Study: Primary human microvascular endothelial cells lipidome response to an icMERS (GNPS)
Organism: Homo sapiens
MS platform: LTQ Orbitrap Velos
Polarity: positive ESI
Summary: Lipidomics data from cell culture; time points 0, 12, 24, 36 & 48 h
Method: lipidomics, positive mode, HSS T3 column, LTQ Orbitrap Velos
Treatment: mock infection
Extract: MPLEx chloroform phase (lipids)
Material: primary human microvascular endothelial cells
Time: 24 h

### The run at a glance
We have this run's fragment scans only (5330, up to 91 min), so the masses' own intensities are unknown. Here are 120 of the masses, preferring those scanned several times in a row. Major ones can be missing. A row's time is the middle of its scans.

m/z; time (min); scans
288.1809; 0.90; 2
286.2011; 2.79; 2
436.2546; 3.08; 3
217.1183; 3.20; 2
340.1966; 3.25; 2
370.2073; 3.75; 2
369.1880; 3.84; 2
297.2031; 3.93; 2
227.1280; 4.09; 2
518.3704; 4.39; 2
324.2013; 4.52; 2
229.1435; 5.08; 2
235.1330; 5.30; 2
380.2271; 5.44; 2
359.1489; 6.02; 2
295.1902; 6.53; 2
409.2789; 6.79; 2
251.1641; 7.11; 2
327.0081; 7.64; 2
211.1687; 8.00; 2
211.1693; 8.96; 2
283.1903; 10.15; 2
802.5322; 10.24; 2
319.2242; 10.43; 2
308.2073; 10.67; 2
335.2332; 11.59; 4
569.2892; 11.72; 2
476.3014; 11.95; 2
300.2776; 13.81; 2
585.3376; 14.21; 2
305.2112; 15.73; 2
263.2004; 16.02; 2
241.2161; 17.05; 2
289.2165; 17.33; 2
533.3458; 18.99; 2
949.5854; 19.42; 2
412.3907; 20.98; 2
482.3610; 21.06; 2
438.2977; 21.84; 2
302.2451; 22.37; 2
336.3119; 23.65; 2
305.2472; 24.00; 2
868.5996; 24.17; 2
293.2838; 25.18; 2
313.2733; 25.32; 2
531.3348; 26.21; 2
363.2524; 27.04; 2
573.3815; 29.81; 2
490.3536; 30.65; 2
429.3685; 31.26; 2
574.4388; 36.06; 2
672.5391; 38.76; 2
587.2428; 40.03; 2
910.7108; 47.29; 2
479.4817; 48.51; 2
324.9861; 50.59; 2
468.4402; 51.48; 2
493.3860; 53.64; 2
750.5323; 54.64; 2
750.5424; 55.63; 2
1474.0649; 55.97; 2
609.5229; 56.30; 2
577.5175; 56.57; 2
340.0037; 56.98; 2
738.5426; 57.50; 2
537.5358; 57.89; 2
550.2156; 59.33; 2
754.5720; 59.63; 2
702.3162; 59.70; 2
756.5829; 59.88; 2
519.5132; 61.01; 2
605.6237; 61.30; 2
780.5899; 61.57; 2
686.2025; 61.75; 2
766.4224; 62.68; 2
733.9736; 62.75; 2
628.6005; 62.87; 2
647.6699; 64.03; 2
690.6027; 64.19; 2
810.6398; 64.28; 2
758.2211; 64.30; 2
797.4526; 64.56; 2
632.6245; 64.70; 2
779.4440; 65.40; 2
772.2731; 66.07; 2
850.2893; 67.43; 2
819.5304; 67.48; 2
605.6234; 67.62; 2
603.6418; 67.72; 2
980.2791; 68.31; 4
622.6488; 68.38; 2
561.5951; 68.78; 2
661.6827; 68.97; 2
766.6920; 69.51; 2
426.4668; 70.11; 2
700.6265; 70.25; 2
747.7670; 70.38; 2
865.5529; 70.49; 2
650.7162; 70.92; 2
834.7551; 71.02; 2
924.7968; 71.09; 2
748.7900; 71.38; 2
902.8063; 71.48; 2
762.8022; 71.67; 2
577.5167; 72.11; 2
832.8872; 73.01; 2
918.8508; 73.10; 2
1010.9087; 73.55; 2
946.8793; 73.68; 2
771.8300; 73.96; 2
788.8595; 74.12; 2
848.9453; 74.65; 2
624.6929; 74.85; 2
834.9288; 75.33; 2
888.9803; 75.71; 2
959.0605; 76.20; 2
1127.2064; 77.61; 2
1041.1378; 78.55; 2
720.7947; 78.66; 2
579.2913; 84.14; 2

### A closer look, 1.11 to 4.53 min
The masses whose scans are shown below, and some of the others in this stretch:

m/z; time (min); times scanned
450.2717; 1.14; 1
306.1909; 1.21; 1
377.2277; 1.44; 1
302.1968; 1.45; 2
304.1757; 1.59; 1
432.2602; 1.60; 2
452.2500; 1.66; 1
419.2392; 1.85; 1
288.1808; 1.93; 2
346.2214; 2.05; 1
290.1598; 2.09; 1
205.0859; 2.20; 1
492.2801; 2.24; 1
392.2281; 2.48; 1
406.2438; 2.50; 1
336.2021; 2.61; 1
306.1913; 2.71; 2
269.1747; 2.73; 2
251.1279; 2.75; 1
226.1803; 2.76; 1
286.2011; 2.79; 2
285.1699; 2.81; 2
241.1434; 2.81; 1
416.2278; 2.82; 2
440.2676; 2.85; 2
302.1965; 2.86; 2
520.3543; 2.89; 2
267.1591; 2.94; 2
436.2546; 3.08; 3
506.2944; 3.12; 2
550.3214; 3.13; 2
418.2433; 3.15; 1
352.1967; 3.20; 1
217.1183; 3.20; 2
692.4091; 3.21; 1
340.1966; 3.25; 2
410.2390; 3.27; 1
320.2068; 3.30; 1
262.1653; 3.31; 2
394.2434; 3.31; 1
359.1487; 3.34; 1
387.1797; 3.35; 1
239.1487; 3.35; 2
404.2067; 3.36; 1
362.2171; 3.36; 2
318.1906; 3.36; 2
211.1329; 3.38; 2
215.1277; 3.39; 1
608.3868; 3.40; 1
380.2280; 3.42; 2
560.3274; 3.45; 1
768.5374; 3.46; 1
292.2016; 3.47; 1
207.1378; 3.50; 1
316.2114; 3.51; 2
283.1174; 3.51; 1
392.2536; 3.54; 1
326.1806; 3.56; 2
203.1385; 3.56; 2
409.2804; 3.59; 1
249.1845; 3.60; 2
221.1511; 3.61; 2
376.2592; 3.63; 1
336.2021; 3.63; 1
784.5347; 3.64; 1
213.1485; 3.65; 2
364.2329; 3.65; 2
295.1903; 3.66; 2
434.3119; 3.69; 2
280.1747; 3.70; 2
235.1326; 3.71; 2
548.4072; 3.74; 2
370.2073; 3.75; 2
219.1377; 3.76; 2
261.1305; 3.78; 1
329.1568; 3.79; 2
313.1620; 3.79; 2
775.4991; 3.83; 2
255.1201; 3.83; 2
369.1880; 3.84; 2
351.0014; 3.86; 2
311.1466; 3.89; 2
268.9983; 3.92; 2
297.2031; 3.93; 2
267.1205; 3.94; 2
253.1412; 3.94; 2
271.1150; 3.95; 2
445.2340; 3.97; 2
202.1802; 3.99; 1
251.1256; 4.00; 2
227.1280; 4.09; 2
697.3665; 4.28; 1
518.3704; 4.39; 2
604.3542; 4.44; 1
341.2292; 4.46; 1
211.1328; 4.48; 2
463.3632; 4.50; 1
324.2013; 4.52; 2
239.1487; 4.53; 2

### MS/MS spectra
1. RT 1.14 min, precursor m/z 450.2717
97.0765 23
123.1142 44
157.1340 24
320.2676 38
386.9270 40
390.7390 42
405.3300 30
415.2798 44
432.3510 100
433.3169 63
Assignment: Low-mass fragments fit 157.1340 C8H17N2O+, 97.0765 C5H9N2+. No confident formula. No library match.

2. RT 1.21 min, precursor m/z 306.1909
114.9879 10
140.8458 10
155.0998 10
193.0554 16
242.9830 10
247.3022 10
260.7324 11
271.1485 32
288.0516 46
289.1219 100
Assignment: Ion formula probably C14H28NO6+. This ion alone may not settle the call. Much of the strong signal is not assigned to this ion.

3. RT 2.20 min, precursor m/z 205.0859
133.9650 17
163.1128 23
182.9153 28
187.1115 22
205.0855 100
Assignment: Ion formula probably C12H13O3+.

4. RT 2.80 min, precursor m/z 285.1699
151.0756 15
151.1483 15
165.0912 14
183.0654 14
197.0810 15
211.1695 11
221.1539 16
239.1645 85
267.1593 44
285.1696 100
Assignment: C15H25O5+; most likely C15H24O5 as [M+H]+. No structure assigned. Estimated probability 0.95.
Assigned peaks:
- 151.0756 C9H11O2+ (C6H14O3 lost)
- 151.1483 C11H19+ (C4H6O5 lost)
- 165.0912 C10H13O2+ (C5H12O3 lost)
- 183.0654 C9H11O4+ (C6H14O lost)
- 197.0810 C10H13O4+ (C5H12O lost)
- 211.1695 C13H23O2+ (C2H2O3 lost)
- 221.1539 C14H21O2+ (CH2O2 + H2O lost)
- 239.1645 C14H23O3+ (CH2O2 lost)
- 267.1593 C15H23O4+ (H2O lost)
- 285.1696 precursor

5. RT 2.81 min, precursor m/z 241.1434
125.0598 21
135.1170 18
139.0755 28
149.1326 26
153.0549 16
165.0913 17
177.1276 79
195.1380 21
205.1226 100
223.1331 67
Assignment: Level 3: related to the [M+H]+ ion of 11a-Hydroxy-4,4,9-trimethyl-9-vinyl-1,2,3,4,9,10,11,11a-octahydrodibenzo[c,e]oxepine-5,7-dione, C=CC1(C)C=C2C(=O)OC(=O)C3=C(CCCC3(C)C)C2(O)CC1, with -C6H4 (-76.0313 Da). Likely C13H20O4, observed as [M+H]+. The link is tentative.
Assigned peaks:
- 125.0598 C7H9O2+ (C6H12O2 lost)
- 135.1170 C10H15+ (C3H6O4 lost)
- 139.0755 C8H11O2+ (C5H10O2 lost)
- 149.1326 C11H17+ (C2H4O4 lost)
- 165.0913 C10H13O2+ (C3H8O2 lost)
- 177.1276 C12H17O+ (CH2O2 + H2O lost)
- 195.1380 C12H19O2+ (CH2O2 lost)
- 205.1226 C13H17O2+ (2 H2O lost)
- 223.1331 C13H19O3+ (H2O lost)

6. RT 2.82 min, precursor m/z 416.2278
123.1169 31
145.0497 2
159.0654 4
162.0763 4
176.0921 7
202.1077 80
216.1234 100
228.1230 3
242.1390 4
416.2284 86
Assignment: Ion formula probably C20H34NO8+. Estimated probability 0.51.
Assigned peaks:
- 123.1169 C9H15+
- 159.0654 C7H11O4+
- 162.0763 C6H12NO4+
- 176.0921 C7H14NO4+
- 202.1077 C9H16NO4+
- 216.1234 C10H18NO4+
- 242.1390 C12H20NO4+ (C8H14O4 lost)
- 416.2284 precursor

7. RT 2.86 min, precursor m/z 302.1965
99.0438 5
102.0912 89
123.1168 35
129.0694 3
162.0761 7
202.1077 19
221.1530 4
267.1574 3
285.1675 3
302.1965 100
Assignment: Comes out with scan 4, and the two masses fit one molecule, C15H24O5, as [M+H]+ there and [M+NH4]+ here. That would make the ion C15H28NO5+.
Assigned peaks:
- 99.0438 C5H7O2+
- 102.0912 C5H12NO+
- 123.1168 C9H15+ (C6H13NO5 lost)
- 162.0761 C6H12NO4+ (C9H16O lost)
- 202.1077 C9H16NO4+ (C6H12O lost)
- 221.1530 C14H21O2+
- 302.1965 precursor

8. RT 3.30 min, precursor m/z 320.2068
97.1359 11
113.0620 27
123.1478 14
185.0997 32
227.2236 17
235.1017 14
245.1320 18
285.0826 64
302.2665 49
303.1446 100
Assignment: Ion formula probably C15H30NO6+. This scan alone may not settle the call. Much of the strong signal is not assigned to this ion.

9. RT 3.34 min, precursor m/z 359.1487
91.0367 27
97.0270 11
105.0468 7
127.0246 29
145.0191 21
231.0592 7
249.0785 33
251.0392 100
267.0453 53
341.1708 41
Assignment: Ion formula probably C20H23O6+. This scan alone may not settle the call. Much of the strong signal is not assigned to this ion.

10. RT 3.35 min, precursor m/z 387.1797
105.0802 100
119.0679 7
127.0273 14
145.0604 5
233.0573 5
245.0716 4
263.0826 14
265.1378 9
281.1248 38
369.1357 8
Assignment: Ion formula probably C22H27O6+. This scan alone may not settle the call. Much of the strong signal is not assigned to this ion.

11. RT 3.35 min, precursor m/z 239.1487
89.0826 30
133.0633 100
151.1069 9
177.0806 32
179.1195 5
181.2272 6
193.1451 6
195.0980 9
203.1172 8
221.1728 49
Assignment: Composition C10H23O6+; not identified further. This scan alone may not settle the call. Much of the strong signal is not assigned to this ion.

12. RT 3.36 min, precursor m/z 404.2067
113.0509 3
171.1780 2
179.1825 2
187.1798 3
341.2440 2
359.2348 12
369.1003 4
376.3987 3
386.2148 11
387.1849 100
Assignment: Composition C22H30NO6+; not identified further. This scan alone may not settle the call.

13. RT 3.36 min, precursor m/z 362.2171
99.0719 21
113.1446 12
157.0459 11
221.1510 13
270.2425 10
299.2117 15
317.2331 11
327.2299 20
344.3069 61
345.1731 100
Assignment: Ion formula probably C17H32NO7+. This scan alone may not settle the call. Much of the strong signal is not assigned to this ion.

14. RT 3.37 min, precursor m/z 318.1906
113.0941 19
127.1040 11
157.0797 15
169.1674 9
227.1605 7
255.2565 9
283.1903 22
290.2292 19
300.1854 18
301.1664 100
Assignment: Ion formula probably C15H28NO6+. This scan alone may not settle the call. Much of the strong signal is not assigned to this ion.

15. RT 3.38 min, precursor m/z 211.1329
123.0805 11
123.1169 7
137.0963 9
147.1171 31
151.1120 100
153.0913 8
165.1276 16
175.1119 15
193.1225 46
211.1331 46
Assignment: C12H19O3+; most likely C12H18O3 as [M+H]+. No structure assigned. Estimated probability 0.85.
Assigned peaks:
- 123.0805 C8H11O+ (C4H8O2 lost)
- 123.1169 C9H15+ (C3H4O3 lost)
- 137.0963 C9H13O+ (C3H6O2 lost)
- 147.1171 C11H15+ (CH2O2 + H2O lost)
- 151.1120 C10H15O+ (C2H4O2 lost)
- 153.0913 C9H13O2+ (C3H6O lost)
- 165.1276 C11H17O+ (CH2O2 lost)
- 175.1119 C12H15O+ (2 H2O lost)
- 193.1225 C12H17O2+ (H2O lost)
- 211.1331 precursor

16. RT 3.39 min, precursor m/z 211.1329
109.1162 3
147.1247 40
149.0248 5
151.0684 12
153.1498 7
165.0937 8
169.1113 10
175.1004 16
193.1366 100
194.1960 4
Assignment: Composition C12H19O3+; not identified further. This scan alone may not settle the call. Much of the strong signal is not assigned to this ion.

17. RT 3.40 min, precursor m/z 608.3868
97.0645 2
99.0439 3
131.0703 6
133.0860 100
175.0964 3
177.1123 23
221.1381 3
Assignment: Tentatively HO-PEG13-OH, OCCOCCOCCOCCOCCOCCOCCOCCOCCOCCOCCOCCOCCO (C26H54O14, [M+NH4]+). Estimated probability 0.60. Class: Organooxygen compounds.
Ranked candidates for C26H54O14 [M+NH4]+:
- 0.60 HO-PEG13-OH, OCCOCCOCCOCCOCCOCCOCCOCCOCCOCCOCCOCCOCCO
- 0.40 other
Assigned peaks:
- 131.0703 C6H11O3+
- 133.0860 C6H13O3+
- 177.1123 C8H17O4+

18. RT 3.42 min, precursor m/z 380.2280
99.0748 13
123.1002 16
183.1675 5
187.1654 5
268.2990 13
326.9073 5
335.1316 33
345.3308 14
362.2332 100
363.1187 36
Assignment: Ion formula probably C17H34NO8+. This ion alone may not settle the call. Much of the strong signal is not assigned to this ion.

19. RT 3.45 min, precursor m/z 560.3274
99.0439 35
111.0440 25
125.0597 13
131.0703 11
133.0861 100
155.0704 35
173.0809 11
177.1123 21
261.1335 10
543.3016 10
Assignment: C24H50NO13+; most likely C24H46O13 as [M+NH4]+. No structure assigned. Estimated probability 0.81.
Assigned peaks:
- 99.0439 C5H7O2+
- 111.0440 C6H7O2+
- 125.0597 C7H9O2+
- 131.0703 C6H11O3+
- 133.0861 C6H13O3+
- 155.0704 C8H11O3+
- 173.0809 C8H13O4+
- 177.1123 C8H17O4+
- 261.1335 C12H21O6+
- 543.3016 C24H47O13+ (NH3 lost)

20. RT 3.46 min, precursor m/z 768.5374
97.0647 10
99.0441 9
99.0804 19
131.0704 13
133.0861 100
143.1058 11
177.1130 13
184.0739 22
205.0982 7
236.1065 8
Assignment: Low-mass fragments fit 133.0861 C6H13O3+, 131.0704 C6H11O3+, 99.0804 C6H11O+, 99.0441 C5H7O2+, 97.0647 C6H9O+. Often a marker: 133.0861 (polyethylene glycol unit); isomers are possible. No confident formula. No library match.

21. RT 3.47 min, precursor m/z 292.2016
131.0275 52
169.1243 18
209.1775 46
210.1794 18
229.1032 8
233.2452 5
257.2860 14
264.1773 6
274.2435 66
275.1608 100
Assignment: Composition C16H26N3O2+; not identified further. This scan alone may not settle the call. Much of the strong signal is not assigned to this ion.

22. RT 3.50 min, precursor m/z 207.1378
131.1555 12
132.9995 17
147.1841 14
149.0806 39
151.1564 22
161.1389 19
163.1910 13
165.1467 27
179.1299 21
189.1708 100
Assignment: Composition C13H19O2+; not identified further. This scan alone may not settle the call. Much of the strong signal is not assigned to this ion.

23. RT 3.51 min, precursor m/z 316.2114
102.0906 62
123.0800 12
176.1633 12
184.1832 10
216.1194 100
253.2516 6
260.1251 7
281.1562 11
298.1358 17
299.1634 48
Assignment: Composition C16H30NO5+; not identified further. This scan alone may not settle the call. Much of the strong signal is not assigned to this ion.

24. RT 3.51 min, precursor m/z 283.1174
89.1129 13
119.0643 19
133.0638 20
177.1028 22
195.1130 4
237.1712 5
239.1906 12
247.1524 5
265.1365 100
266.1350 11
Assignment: Ion formula probably C14H19O6+. This scan alone may not settle the call. Much of the strong signal is not assigned to this ion.

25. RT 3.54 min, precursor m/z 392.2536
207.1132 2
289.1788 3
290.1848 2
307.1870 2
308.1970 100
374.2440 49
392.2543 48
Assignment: Ion formula probably C21H34N3O4+. This scan alone may not settle the call. Estimated probability 0.86.
Assigned peaks:
- 308.1970 C16H26N3O3+ (C5H8O lost)
- 374.2440 C21H32N3O3+ (H2O lost)
- 392.2543 precursor

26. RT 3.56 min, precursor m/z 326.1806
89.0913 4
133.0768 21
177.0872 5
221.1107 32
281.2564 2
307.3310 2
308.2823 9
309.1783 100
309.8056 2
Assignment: Composition C13H28NO8+; not identified further. This scan alone may not settle the call. Estimated probability 0.97.

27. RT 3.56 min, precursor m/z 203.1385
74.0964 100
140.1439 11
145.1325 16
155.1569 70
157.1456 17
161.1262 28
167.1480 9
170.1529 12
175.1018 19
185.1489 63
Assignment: Ion formula probably C9H19N2O3+. Much of the strong signal is not assigned to this ion.

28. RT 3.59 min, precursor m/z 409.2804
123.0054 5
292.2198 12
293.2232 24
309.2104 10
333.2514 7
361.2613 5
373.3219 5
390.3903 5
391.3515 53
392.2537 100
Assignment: Ion formula probably C21H37N4O4+. Estimated probability 0.65.
Assigned peaks:
- 293.2232 C17H29N2O2+ (C4H8N2O2 lost)
- 392.2537 C21H34N3O4+ (NH3 lost)

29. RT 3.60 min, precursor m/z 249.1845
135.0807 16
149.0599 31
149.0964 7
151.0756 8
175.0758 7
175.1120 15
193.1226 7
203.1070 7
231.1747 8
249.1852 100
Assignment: Composition C16H25O2+; not identified further. Estimated probability 1.00.
Assigned peaks:
- 135.0807 C9H11O+ (C7H14O lost)
- 149.0599 C9H9O2+ (C7H16 lost)
- 149.0964 C10H13O+ (C6H12O lost)
- 151.0756 C9H11O2+ (C7H14 lost)
- 175.1120 C12H15O+ (C4H10O lost)
- 193.1226 C12H17O2+ (C4H8 lost)
- 231.1747 C16H23O+ (H2O lost)
- 249.1852 precursor

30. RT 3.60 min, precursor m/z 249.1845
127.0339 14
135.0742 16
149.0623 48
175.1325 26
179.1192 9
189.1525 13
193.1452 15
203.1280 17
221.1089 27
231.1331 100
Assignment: Ion formula probably C16H25O2+. This scan alone may not settle the call. Much of the strong signal is not assigned to this ion.

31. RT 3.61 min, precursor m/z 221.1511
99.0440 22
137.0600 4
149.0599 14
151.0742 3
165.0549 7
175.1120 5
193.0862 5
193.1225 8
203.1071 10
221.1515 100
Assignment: Ion formula probably C12H22NaO2+. The call may need more than this one scan.

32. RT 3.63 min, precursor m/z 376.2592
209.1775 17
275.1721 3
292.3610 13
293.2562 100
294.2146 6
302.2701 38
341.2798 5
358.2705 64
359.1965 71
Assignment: Ion formula probably C21H34N3O3+. This ion alone may not settle the call.

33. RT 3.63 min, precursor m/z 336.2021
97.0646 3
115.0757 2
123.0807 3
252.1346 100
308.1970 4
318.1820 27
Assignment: Ion formula probably C15H30NO7+. The call may need more than this one scan.

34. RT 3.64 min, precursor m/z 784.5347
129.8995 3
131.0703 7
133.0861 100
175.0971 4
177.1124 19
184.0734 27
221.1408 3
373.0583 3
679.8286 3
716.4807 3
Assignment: Low-mass fragments fit 133.0861 C6H13O3+, 131.0703 C6H11O3+. Often a marker: 133.0861 (polyethylene glycol unit); isomers are possible. No confident formula. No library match.

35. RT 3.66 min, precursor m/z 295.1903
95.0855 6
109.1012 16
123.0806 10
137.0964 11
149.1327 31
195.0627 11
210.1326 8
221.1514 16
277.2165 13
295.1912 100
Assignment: Composition C17H27O4+; not identified further. Estimated probability 0.98.
Assigned peaks:
- 95.0855 C7H11+
- 109.1012 C8H13+ (C9H14O4 lost)
- 123.0806 C8H11O+ (C9H16O3 lost)
- 137.0964 C9H13O+ (C8H14O3 lost)
- 149.1327 C11H17+ (C6H10O4 lost)
- 295.1912 precursor

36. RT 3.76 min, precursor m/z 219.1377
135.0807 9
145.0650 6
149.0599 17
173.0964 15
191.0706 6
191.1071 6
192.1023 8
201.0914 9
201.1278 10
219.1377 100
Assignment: Composition C14H19O2+; not identified further. Estimated probability 1.00.
Assigned peaks:
- 135.0807 C9H11O+ (C5H8O lost)
- 145.0650 C10H9O+ (C4H10O lost)
- 149.0599 C9H9O2+ (C5H10 lost)
- 173.0964 C12H13O+ (C2H6O lost)
- 191.1071 C12H15O2+ (C2H4 lost)
- 201.1278 C14H17O+ (H2O lost)
- 219.1377 precursor

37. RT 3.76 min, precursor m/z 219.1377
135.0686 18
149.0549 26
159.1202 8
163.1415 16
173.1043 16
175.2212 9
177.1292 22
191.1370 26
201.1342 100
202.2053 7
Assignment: Composition C14H19O2+; not identified further. This scan alone may not settle the call. Much of the strong signal is not assigned to this ion.

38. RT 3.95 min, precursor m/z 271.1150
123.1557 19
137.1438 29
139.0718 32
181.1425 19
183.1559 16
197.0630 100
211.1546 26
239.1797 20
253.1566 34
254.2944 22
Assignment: Losses from the precursor: C5H8O4 to 139.0718. No confident formula. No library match.

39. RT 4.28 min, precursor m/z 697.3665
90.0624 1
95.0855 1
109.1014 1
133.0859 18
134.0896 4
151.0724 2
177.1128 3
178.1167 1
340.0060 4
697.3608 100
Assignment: Low-mass fragments fit 133.0859 C6H13O3+, 109.1014 C8H13+, 95.0855 C7H11+. Often a marker: 133.0859 (polyethylene glycol unit); isomers are possible. Tentative formulas, best first: C36H54N2NaO10+ 0.10. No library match.

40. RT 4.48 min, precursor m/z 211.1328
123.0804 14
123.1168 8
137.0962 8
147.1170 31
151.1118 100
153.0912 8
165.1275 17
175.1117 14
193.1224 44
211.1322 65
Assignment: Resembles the [M+H]+ spectrum of Methyl jasmonate (CCC=CCC1C(=O)CCC1CC(=O)OC, m/z 225.1485); the precursor differs by -CH2. That gives C12H18O3 ([M+H]+). The link is tentative.
Assigned peaks:
- 123.0804 C8H11O+ (C4H8O2 lost)
- 123.1168 C9H15+ (C3H4O3 lost)
- 137.0962 C9H13O+ (C3H6O2 lost)
- 147.1170 C11H15+ (CH2O2 + H2O lost)
- 151.1118 C10H15O+ (C2H4O2 lost)
- 165.1275 C11H17O+ (CH2O2 lost)
- 175.1117 C12H15O+ (2 H2O lost)
- 193.1224 C12H17O2+ (H2O lost)
- 211.1322 precursor

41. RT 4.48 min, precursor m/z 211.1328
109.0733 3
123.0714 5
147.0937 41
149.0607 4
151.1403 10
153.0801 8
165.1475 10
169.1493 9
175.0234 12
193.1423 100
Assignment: Ion formula probably C12H19O3+. This scan alone may not settle the call. Much of the strong signal is not assigned to this ion.

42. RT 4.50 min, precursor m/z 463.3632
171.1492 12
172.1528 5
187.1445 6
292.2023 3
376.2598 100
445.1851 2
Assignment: Low-mass fragments fit 171.1492 C9H19N2O+. Tentative formulas, best first: C26H47N4O3+ 0.31. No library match.

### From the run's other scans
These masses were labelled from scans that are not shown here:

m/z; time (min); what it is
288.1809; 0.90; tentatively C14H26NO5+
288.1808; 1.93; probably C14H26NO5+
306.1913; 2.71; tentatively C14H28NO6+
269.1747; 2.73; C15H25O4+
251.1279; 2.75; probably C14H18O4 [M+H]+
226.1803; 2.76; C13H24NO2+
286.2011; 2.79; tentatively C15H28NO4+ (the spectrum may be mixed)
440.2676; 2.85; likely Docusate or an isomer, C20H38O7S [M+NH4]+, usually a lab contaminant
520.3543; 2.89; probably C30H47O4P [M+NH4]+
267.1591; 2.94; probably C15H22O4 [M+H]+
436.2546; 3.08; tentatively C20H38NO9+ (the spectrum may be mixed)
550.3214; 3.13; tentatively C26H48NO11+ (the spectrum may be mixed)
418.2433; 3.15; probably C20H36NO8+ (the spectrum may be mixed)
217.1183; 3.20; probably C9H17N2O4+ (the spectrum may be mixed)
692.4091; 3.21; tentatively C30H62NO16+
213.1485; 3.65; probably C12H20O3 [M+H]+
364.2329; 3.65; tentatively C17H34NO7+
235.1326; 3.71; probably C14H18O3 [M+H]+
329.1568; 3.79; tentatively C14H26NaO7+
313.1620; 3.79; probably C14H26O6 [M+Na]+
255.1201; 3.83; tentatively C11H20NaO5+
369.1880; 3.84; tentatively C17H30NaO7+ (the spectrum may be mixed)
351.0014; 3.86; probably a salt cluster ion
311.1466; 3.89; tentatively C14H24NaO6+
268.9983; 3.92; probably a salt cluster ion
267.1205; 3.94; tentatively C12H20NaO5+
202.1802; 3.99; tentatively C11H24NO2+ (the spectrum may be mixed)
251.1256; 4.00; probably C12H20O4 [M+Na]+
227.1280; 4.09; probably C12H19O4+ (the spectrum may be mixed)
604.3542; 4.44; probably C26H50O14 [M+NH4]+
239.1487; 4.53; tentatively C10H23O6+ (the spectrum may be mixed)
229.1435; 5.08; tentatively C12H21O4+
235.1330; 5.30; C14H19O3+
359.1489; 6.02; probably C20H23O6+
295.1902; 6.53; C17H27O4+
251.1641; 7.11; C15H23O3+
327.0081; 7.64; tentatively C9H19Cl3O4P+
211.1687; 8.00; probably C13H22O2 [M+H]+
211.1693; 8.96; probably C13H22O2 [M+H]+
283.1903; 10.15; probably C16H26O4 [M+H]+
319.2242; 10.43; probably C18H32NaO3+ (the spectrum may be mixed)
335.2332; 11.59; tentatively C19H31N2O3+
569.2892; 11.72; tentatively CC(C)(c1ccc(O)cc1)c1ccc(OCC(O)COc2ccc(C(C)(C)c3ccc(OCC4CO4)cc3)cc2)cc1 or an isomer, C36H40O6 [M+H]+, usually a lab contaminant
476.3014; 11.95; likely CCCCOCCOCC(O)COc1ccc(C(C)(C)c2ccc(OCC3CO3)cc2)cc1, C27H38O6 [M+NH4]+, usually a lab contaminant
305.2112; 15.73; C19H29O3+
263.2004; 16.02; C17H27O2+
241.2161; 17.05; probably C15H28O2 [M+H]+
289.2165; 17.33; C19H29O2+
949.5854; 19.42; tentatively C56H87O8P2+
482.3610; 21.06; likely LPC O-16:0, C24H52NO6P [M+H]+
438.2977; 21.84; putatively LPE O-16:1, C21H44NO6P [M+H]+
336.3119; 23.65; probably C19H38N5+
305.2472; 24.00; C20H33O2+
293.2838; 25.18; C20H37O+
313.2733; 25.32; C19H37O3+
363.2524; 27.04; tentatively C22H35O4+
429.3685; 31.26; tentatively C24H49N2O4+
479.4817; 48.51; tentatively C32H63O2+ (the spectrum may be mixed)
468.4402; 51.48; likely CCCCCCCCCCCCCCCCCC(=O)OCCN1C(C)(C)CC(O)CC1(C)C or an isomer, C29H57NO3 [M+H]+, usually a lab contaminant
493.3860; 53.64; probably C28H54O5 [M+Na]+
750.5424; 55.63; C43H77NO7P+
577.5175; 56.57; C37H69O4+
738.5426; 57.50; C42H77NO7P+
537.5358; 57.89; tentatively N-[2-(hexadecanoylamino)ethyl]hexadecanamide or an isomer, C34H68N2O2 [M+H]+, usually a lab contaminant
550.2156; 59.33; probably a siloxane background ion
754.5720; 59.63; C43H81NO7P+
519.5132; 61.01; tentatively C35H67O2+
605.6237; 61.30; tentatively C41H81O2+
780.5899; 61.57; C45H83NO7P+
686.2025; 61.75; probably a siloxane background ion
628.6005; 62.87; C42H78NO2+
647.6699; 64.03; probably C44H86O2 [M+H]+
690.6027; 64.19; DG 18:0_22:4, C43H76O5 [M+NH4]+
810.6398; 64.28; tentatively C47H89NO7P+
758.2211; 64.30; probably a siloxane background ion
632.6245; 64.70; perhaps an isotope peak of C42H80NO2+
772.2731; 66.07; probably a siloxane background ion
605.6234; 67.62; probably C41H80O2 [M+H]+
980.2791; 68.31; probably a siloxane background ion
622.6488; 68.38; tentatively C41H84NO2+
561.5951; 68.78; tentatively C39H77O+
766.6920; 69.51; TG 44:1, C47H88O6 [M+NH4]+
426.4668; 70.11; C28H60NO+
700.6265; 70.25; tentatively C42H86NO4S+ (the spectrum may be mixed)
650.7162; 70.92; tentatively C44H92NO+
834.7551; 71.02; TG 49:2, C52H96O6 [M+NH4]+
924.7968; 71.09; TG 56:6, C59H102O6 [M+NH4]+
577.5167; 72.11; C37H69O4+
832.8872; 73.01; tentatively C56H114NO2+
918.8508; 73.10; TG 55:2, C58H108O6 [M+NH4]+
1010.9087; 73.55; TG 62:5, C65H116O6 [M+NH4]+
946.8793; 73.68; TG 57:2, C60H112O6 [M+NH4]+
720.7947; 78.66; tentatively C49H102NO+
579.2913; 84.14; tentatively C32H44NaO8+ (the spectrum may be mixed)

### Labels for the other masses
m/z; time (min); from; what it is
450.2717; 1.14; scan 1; not assigned
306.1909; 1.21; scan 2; tentatively C14H28NO6+ (the spectrum may be mixed)
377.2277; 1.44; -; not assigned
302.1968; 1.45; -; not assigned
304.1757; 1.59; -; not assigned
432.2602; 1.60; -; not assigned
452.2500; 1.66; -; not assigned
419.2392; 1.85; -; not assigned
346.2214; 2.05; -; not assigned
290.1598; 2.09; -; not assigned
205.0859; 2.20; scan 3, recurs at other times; tentatively C12H13O3+ (perhaps background, or a peak's tail)
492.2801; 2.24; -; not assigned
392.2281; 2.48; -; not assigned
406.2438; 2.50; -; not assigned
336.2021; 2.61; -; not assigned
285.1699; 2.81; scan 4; probably C15H24O5 [M+H]+
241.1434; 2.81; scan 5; probably C13H20O4 [M+H]+
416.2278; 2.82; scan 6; tentatively C20H34NO8+
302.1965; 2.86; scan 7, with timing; probably [M+NH4]+ of the molecule that gives 285.1699 (C15H24O5)
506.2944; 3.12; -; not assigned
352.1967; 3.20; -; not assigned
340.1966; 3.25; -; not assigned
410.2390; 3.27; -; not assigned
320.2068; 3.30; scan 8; tentatively C15H30NO6+ (the spectrum may be mixed)
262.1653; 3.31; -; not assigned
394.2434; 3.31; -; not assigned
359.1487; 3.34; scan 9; tentatively C20H23O6+ (the spectrum may be mixed)
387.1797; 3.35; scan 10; tentatively C22H27O6+ (the spectrum may be mixed)
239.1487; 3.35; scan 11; probably C10H23O6+ (the spectrum may be mixed)
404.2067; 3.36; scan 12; probably C22H30NO6+
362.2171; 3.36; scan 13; tentatively C17H32NO7+ (the spectrum may be mixed)
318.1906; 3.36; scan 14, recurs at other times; tentatively C15H28NO6+ (the spectrum may be mixed) (perhaps background, or a peak's tail)
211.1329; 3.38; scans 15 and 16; probably C12H18O3 [M+H]+
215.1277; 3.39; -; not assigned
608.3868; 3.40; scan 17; tentatively HO-PEG13-OH, C26H54O14 [M+NH4]+, usually a lab contaminant
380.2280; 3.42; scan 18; tentatively C17H34NO8+ (the spectrum may be mixed)
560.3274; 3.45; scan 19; probably C24H46O13 [M+NH4]+
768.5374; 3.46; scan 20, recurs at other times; not assigned (perhaps background, or a peak's tail)
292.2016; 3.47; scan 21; probably C16H26N3O2+ (the spectrum may be mixed)
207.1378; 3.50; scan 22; probably C13H19O2+ (the spectrum may be mixed)
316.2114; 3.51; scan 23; probably C16H30NO5+ (the spectrum may be mixed)
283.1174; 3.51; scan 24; tentatively C14H19O6+ (the spectrum may be mixed)
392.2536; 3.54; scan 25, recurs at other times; tentatively C21H34N3O4+ (perhaps background, or a peak's tail)
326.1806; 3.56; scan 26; probably C13H28NO8+
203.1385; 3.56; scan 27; tentatively C9H19N2O3+ (the spectrum may be mixed)
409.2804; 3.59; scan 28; tentatively C21H37N4O4+
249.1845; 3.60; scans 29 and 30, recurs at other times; C16H25O2+ (perhaps background, or a peak's tail)
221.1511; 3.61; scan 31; tentatively C12H22NaO2+
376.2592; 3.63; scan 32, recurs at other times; tentatively C21H34N3O3+ (perhaps background, or a peak's tail)
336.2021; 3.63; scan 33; tentatively C15H30NO7+
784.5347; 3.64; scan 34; not assigned
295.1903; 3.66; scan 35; C17H27O4+
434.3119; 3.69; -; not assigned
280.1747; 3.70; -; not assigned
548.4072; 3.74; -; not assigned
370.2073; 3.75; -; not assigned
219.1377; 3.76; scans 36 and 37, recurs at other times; C14H19O2+ (perhaps background, or a peak's tail)
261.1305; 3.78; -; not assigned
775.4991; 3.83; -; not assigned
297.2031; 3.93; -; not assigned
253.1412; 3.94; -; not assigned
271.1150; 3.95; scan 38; not assigned
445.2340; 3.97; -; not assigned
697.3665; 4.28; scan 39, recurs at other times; not assigned (perhaps background, or a peak's tail)
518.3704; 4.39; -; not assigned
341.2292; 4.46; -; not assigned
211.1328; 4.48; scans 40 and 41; probably C12H18O3 [M+H]+
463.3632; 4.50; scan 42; not assigned
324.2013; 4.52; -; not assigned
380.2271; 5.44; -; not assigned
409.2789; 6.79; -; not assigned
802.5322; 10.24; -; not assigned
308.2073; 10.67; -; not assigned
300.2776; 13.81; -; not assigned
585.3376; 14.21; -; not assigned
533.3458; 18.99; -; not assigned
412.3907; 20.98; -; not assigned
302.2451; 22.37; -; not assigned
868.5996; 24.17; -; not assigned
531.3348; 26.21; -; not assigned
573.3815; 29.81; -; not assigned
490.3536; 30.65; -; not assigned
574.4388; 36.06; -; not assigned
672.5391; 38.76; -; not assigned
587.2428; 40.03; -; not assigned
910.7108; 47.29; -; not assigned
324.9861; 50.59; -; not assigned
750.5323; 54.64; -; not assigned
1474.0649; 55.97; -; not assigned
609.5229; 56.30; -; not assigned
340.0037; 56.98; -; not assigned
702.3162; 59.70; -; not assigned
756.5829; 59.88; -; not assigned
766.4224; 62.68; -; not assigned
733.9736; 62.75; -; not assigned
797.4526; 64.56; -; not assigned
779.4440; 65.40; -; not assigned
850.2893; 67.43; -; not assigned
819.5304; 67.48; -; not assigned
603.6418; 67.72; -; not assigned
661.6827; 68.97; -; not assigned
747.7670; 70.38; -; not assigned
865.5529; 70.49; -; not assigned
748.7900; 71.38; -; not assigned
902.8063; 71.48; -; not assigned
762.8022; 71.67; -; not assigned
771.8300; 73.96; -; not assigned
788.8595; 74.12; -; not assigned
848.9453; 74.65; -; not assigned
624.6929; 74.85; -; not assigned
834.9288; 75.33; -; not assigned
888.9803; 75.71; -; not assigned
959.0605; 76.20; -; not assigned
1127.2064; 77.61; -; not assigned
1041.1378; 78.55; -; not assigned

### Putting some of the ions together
- At 2.81 min, 2 masses probably come from one molecule, C15H24O5: 285.1699 [M+H]+ and 302.1965 [M+NH4]+.